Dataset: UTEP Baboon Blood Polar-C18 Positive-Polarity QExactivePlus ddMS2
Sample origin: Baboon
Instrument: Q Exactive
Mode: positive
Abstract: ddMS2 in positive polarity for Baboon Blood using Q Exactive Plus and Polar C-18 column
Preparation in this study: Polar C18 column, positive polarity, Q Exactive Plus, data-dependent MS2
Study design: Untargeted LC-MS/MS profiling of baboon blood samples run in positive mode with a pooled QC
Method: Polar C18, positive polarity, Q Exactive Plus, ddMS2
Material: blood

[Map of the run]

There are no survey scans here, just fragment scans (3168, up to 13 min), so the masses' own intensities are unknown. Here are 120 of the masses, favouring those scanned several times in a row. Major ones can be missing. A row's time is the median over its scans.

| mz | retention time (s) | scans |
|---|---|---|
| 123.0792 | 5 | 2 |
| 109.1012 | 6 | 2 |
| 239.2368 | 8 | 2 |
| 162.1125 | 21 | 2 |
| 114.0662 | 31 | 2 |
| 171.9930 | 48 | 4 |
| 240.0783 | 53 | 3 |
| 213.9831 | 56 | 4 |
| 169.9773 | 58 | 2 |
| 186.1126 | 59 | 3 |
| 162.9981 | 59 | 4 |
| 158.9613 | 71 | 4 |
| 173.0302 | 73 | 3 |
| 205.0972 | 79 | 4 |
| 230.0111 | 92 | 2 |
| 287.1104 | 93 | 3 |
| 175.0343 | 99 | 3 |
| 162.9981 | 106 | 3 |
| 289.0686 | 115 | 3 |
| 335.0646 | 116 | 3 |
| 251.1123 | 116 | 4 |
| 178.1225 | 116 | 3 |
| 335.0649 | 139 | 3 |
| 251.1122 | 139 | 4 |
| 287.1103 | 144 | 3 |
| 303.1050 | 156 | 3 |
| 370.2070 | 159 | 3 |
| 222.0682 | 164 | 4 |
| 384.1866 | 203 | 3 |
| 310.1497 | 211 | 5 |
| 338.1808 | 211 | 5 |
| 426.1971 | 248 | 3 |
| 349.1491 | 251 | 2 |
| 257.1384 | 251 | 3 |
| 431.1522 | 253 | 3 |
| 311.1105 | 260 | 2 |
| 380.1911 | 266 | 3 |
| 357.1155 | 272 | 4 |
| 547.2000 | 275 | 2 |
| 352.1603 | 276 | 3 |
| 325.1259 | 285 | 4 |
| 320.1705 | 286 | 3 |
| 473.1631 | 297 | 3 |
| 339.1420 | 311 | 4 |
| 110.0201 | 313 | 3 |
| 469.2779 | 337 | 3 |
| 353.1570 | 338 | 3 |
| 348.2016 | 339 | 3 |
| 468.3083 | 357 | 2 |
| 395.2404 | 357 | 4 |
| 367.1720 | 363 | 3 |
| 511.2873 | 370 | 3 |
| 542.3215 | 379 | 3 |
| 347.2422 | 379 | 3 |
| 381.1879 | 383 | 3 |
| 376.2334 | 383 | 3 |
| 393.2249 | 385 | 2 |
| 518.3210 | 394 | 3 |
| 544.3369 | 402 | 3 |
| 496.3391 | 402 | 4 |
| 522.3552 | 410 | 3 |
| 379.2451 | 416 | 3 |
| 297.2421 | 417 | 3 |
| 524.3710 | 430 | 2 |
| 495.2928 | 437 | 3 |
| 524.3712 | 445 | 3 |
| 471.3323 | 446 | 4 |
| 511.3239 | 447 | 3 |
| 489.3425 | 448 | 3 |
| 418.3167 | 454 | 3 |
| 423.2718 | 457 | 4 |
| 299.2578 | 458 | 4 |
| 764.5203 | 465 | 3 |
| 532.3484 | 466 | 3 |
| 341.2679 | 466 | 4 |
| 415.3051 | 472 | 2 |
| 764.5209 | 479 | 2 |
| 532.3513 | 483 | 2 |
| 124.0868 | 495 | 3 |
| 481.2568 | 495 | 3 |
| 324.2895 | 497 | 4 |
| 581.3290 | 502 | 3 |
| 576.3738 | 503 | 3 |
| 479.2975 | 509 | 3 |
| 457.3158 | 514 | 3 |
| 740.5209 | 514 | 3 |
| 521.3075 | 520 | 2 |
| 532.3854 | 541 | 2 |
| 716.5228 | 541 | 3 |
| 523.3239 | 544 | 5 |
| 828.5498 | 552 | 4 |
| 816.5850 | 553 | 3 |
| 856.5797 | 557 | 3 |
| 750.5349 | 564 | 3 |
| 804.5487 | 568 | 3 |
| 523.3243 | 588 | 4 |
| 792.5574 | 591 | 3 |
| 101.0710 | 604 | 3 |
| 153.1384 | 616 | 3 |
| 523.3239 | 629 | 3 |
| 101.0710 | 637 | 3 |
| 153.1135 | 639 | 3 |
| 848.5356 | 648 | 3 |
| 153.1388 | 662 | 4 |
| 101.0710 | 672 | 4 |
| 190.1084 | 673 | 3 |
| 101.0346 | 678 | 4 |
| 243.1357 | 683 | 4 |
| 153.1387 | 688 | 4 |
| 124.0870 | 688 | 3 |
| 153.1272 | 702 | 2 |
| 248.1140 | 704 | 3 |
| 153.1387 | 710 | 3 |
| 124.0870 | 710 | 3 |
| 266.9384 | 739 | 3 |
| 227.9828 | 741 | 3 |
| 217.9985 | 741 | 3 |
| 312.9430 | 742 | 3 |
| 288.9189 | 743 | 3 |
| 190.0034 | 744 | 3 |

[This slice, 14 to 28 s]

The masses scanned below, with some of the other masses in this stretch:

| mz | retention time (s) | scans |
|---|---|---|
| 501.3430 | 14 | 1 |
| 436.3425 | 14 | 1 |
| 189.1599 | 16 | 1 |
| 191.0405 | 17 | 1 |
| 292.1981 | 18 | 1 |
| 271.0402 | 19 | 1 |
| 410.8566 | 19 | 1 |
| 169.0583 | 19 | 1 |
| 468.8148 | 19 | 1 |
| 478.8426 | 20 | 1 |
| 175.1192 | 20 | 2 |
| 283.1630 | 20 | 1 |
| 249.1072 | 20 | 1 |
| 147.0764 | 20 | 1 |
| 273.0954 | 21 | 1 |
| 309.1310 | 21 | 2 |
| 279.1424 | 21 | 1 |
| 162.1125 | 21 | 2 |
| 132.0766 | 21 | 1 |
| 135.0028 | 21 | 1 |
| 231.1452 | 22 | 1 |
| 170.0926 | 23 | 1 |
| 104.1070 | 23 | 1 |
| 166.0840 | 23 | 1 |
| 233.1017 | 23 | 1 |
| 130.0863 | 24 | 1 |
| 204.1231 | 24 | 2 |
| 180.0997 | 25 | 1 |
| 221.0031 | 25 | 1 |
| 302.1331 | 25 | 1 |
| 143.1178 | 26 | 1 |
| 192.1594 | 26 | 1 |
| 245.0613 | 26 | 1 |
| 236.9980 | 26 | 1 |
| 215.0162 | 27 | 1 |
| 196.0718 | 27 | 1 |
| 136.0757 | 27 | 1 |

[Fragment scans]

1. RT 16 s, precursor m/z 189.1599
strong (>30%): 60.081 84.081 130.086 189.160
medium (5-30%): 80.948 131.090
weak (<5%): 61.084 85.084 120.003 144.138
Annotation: [M+H]+ of Nepsilon,nepsilon,nepsilon-trimethyllysine (C9H20N2O2); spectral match. C[N+](C)(C)CCCCC(N)C(=O)[O-].
Peak formulas, by exact mass:
189.160 C9H21N2O2+ (precursor)
144.138 C8H18NO+ (loss of CH3NO)
130.086 C6H12NO2+ (loss of C3H9N)
84.081 C5H10N+
60.081 C3H10N+ protonated trimethylamine

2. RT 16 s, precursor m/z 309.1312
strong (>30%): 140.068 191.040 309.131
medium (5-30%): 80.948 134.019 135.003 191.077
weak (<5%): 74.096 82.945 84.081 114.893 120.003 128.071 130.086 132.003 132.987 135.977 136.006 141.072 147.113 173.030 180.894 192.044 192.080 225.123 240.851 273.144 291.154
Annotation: Tentative composition C14H22NaO6+. Another ion of the same compound would help confirm this.

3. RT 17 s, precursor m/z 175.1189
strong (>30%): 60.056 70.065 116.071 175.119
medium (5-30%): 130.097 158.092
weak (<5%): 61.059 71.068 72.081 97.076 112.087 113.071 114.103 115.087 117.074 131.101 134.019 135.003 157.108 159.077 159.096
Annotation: Putatively Arginine (C6H14N4O2, [M+H]+): N=C(N)NCCCC(N)C(=O)O.
Peak formulas, by exact mass:
175.119 C6H15N4O2+ (precursor)
158.092 C6H12N3O2+ (loss of NH3)
157.108 C6H13N4O+ (loss of H2O)
130.097 C5H12N3O+ (loss of CH3NO)
116.071 C5H10NO2+ from *CCCC(N)C(=O)O
115.087 C5H11N2O+ (loss of CH4N2O)
114.103 C5H12N3+ (loss of CH3NO2)
113.071 C5H9N2O+ (loss of CH6N2O)
112.087 C5H10N3+ (loss of CH5NO2)
72.081 C4H10N+
70.065 C4H8N+

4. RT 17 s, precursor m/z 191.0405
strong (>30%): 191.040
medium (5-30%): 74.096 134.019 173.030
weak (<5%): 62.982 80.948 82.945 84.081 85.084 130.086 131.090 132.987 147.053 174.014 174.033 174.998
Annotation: Mass differences fit NH3 to 174.014, H2O to 173.030. No formula scored well. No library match.

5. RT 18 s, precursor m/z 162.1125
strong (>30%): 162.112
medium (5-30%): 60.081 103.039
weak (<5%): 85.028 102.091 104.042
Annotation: The ion is C7H16NO3+. (p = 1.00).
Peak formulas, by exact mass:
162.112 C7H16NO3+ (precursor)
103.039 C4H7O3+ (loss of C3H9N)
102.091 C5H12NO+ (loss of C2H4O2)
85.028 C4H5O2+
60.081 C3H10N+

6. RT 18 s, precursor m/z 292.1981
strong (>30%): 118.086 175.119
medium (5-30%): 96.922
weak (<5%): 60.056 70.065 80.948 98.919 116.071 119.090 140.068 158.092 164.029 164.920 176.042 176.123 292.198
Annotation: Fragments with one fitting formula: 118.086 C5H12NO2+. No formula scored well. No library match.

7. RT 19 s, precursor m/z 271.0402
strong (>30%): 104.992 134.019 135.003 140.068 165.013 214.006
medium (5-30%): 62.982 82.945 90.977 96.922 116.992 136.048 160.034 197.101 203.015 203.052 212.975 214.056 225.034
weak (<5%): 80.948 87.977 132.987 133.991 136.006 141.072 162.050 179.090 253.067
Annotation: Mass differences fit CH2O2 to 225.034, C6H12O6 to 90.977. No formula scored well. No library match.

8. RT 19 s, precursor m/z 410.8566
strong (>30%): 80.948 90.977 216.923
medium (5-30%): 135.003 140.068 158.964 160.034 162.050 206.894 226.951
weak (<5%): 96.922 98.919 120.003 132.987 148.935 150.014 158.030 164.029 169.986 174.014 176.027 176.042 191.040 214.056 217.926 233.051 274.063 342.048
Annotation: Reads as inorganic or metal-containing ion. (p = 0.80)

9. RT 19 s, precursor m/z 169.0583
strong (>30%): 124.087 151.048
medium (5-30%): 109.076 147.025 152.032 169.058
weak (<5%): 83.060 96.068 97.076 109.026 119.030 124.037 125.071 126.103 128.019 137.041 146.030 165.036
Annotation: The ion is C5H10N2NaO3+. Much of the strong signal is not assigned to this ion.

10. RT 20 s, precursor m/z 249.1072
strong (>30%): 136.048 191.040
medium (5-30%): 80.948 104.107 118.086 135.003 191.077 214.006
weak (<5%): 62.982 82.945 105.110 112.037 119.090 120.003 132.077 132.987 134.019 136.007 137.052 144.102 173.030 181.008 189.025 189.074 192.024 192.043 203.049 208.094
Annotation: Tentative composition C8H14N6NaO2+. (p = 0.53).
Peak formulas, by exact mass:
191.040 C5H6N5NaO2+•
136.048 C4H7N3NaO+
118.086 C5H12NO2+
104.107 C5H14NO+

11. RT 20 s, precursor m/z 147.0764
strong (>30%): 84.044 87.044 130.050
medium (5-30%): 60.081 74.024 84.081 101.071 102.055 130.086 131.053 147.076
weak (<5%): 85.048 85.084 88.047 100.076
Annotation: [M+H]+ of C5H10N2O3, probably Glutamine, NC(=O)CCC(N)C(=O)O. (p = 0.88). Class: Carboxylic acids and derivatives.
Peak formulas, by exact mass:
147.076 C5H11N2O3+ (precursor)
130.050 C5H8NO3+ (loss of NH3)
102.055 C4H8NO2+ (loss of CH3NO)
101.071 C4H9N2O+ (loss of CH2O2)
87.044 C4H7O2+ (loss of CH4N2O)
84.044 C4H6NO+ (loss of CH5NO2)
74.024 C2H4NO2+ (loss of C3H7NO)
60.081 C3H10N+ (loss of C2HNO3)
Candidates for C5H10N2O3 [M+H]+, with the chance of each:
Glutamine, NC(=O)CCC(N)C(=O)O 0.88
none of these 0.12

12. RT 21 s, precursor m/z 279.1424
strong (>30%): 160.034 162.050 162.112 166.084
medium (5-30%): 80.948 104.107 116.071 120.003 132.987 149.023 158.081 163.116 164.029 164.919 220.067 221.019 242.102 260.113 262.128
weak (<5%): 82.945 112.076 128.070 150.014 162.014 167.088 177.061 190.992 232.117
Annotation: Fragments with one fitting formula: 162.112 C7H16NO3+, 158.081 C7H12NO3+, 116.071 C5H10NO2+, 104.107 C5H14NO+. No formula scored well. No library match.

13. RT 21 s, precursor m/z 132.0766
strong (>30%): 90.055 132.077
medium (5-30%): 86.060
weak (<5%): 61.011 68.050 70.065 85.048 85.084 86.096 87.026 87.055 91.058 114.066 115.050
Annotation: [M+H]+ of C4H9N3O2, probably Creatine, CN(CC(=O)O)C(=N)N. (p = 0.88). Class: Carboxylic acids and derivatives.
Peak formulas, by exact mass:
132.077 C4H10N3O2+ (precursor)
90.055 C3H8NO2+ (loss of CH2N2)
Candidates for C4H9N3O2 [M+H]+, with the chance of each:
Creatine, CN(CC(=O)O)C(=N)N 0.88
none of these 0.12

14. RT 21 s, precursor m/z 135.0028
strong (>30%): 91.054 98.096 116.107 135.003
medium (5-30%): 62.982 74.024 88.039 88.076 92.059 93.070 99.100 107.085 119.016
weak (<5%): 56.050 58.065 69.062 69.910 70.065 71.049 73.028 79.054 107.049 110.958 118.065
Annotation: No formula scored well. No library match.

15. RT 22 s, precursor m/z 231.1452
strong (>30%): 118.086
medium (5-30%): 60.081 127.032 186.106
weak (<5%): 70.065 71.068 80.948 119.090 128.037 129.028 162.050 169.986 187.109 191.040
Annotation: Tentative composition C9H19N4O3+. The call may need more than this one scan. (p = 0.67).
Peak formulas, by exact mass:
118.086 C5H12NO2+
70.065 C4H8N+
60.081 C3H10N+
Candidates for C9H19N4O3 [M]+, with the chance of each:
C[N+](C)(C)CC(=O)OCCOCCN=[N+]=[N-] (in silico) 0.10
none of these 0.90

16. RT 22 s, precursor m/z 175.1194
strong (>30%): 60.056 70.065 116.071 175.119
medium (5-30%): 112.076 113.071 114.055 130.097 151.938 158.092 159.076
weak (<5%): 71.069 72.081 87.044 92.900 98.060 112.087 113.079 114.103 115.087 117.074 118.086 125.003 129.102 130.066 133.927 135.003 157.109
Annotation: Tentative: Arginine (C6H14N4O2, [M+H]+), C(CNC(=N)N)CC(N)C(=O)O, or a close isomer.
Peak formulas, by exact mass:
175.119 C6H15N4O2+ (precursor)
158.092 C6H12N3O2+ (loss of NH3)
157.109 C6H13N4O+ (loss of H2O)
130.097 C5H12N3O+ (loss of CH3NO)
116.071 C5H10NO2+ (loss of CH5N3)
115.087 C5H11N2O+ (loss of CH4N2O)
114.103 C5H12N3+ (loss of CH3NO2)
113.071 C5H9N2O+ (loss of CH6N2O)
112.087 C5H10N3+ (loss of CH5NO2)
72.081 C4H10N+
70.065 C4H8N+

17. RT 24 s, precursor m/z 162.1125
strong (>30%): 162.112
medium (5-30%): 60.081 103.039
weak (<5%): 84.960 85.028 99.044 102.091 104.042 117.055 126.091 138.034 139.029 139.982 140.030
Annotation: The ion is C7H16NO3+. (p = 1.00).
Peak formulas, by exact mass:
162.112 C7H16NO3+ (precursor)
126.091 C7H12NO+ (loss of 2 H2O)
117.055 C5H9O3+ (loss of C2H7N)
103.039 C4H7O3+ (loss of C3H9N)
102.091 C5H12NO+ (loss of C2H4O2)
99.044 C5H7O2+
85.028 C4H5O2+
60.081 C3H10N+

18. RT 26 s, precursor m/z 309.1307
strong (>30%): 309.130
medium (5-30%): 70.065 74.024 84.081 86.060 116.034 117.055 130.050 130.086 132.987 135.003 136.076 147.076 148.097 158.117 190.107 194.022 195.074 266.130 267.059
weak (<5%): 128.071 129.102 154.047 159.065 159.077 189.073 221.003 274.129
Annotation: Fragments with one fitting formula: 159.077 C6H11N2O3+, 158.117 C8H16NO2+, 148.097 C6H14NO3+, 147.076 C5H11N2O3+, 136.076 C8H10NO+, 130.086 C6H12NO2+, 130.050 C5H8NO3+, 129.102 C6H13N2O+, 128.071 C6H10NO2+, 117.055 C5H9O3+, 116.034 C4H6NO3+, 86.060 C4H8NO+, 84.081 C5H10N+, 74.024 C2H4NO2+, 70.065 C4H8N+. No formula scored well. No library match.

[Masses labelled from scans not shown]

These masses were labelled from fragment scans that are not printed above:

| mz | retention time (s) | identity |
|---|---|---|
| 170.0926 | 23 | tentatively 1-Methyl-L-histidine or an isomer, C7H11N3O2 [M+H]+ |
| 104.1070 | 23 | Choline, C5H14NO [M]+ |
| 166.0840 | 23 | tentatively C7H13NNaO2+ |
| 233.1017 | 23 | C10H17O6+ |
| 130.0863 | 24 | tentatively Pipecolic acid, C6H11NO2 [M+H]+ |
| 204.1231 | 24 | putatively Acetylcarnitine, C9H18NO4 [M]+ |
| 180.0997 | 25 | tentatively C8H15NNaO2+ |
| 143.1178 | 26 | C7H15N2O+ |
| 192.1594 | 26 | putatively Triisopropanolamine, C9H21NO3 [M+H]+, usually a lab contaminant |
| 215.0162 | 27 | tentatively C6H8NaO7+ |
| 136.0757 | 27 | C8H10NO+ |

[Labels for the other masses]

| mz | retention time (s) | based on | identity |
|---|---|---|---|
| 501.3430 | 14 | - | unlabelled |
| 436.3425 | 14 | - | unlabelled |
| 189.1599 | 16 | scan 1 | putatively Nepsilon,nepsilon,nepsilon-trimethyllysine, C9H20N2O2 [M+H]+ |
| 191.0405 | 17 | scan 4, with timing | probably [M+2Na-H]+ of the molecule that gives 147.0764 (likely Glutamine) |
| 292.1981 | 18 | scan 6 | unlabelled |
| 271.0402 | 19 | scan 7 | unlabelled |
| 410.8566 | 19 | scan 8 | probably an inorganic or metal-containing ion |
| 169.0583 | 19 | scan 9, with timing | probably [M+Na]+ of the molecule that gives 147.0764 (likely Glutamine) |
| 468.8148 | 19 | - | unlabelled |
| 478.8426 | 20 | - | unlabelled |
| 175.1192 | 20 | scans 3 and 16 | putatively Arginine, C6H14N4O2 [M+H]+ |
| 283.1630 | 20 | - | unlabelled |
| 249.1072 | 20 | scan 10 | tentatively C8H14N6NaO2+ |
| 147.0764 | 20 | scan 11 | likely Glutamine, C5H10N2O3 [M+H]+ |
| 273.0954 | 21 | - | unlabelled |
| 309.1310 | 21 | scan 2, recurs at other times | tentatively C14H22NaO6+ (perhaps background, or a peak's tail) |
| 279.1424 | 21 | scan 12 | unlabelled |
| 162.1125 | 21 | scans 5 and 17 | C7H16NO3+ |
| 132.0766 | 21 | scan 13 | likely Creatine, C4H9N3O2 [M+H]+ |
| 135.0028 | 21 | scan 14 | unlabelled |
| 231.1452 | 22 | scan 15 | tentatively C9H19N4O3+ |
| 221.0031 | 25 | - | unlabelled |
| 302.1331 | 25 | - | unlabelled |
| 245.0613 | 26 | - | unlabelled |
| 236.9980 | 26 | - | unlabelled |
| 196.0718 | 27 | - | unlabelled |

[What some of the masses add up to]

- At 20 s, 3 masses probably come from one molecule, likely Glutamine (C5H10N2O3): 147.0764 [M+H]+, 169.0583 [M+Na]+ and 191.0405 [M+2Na-H]+.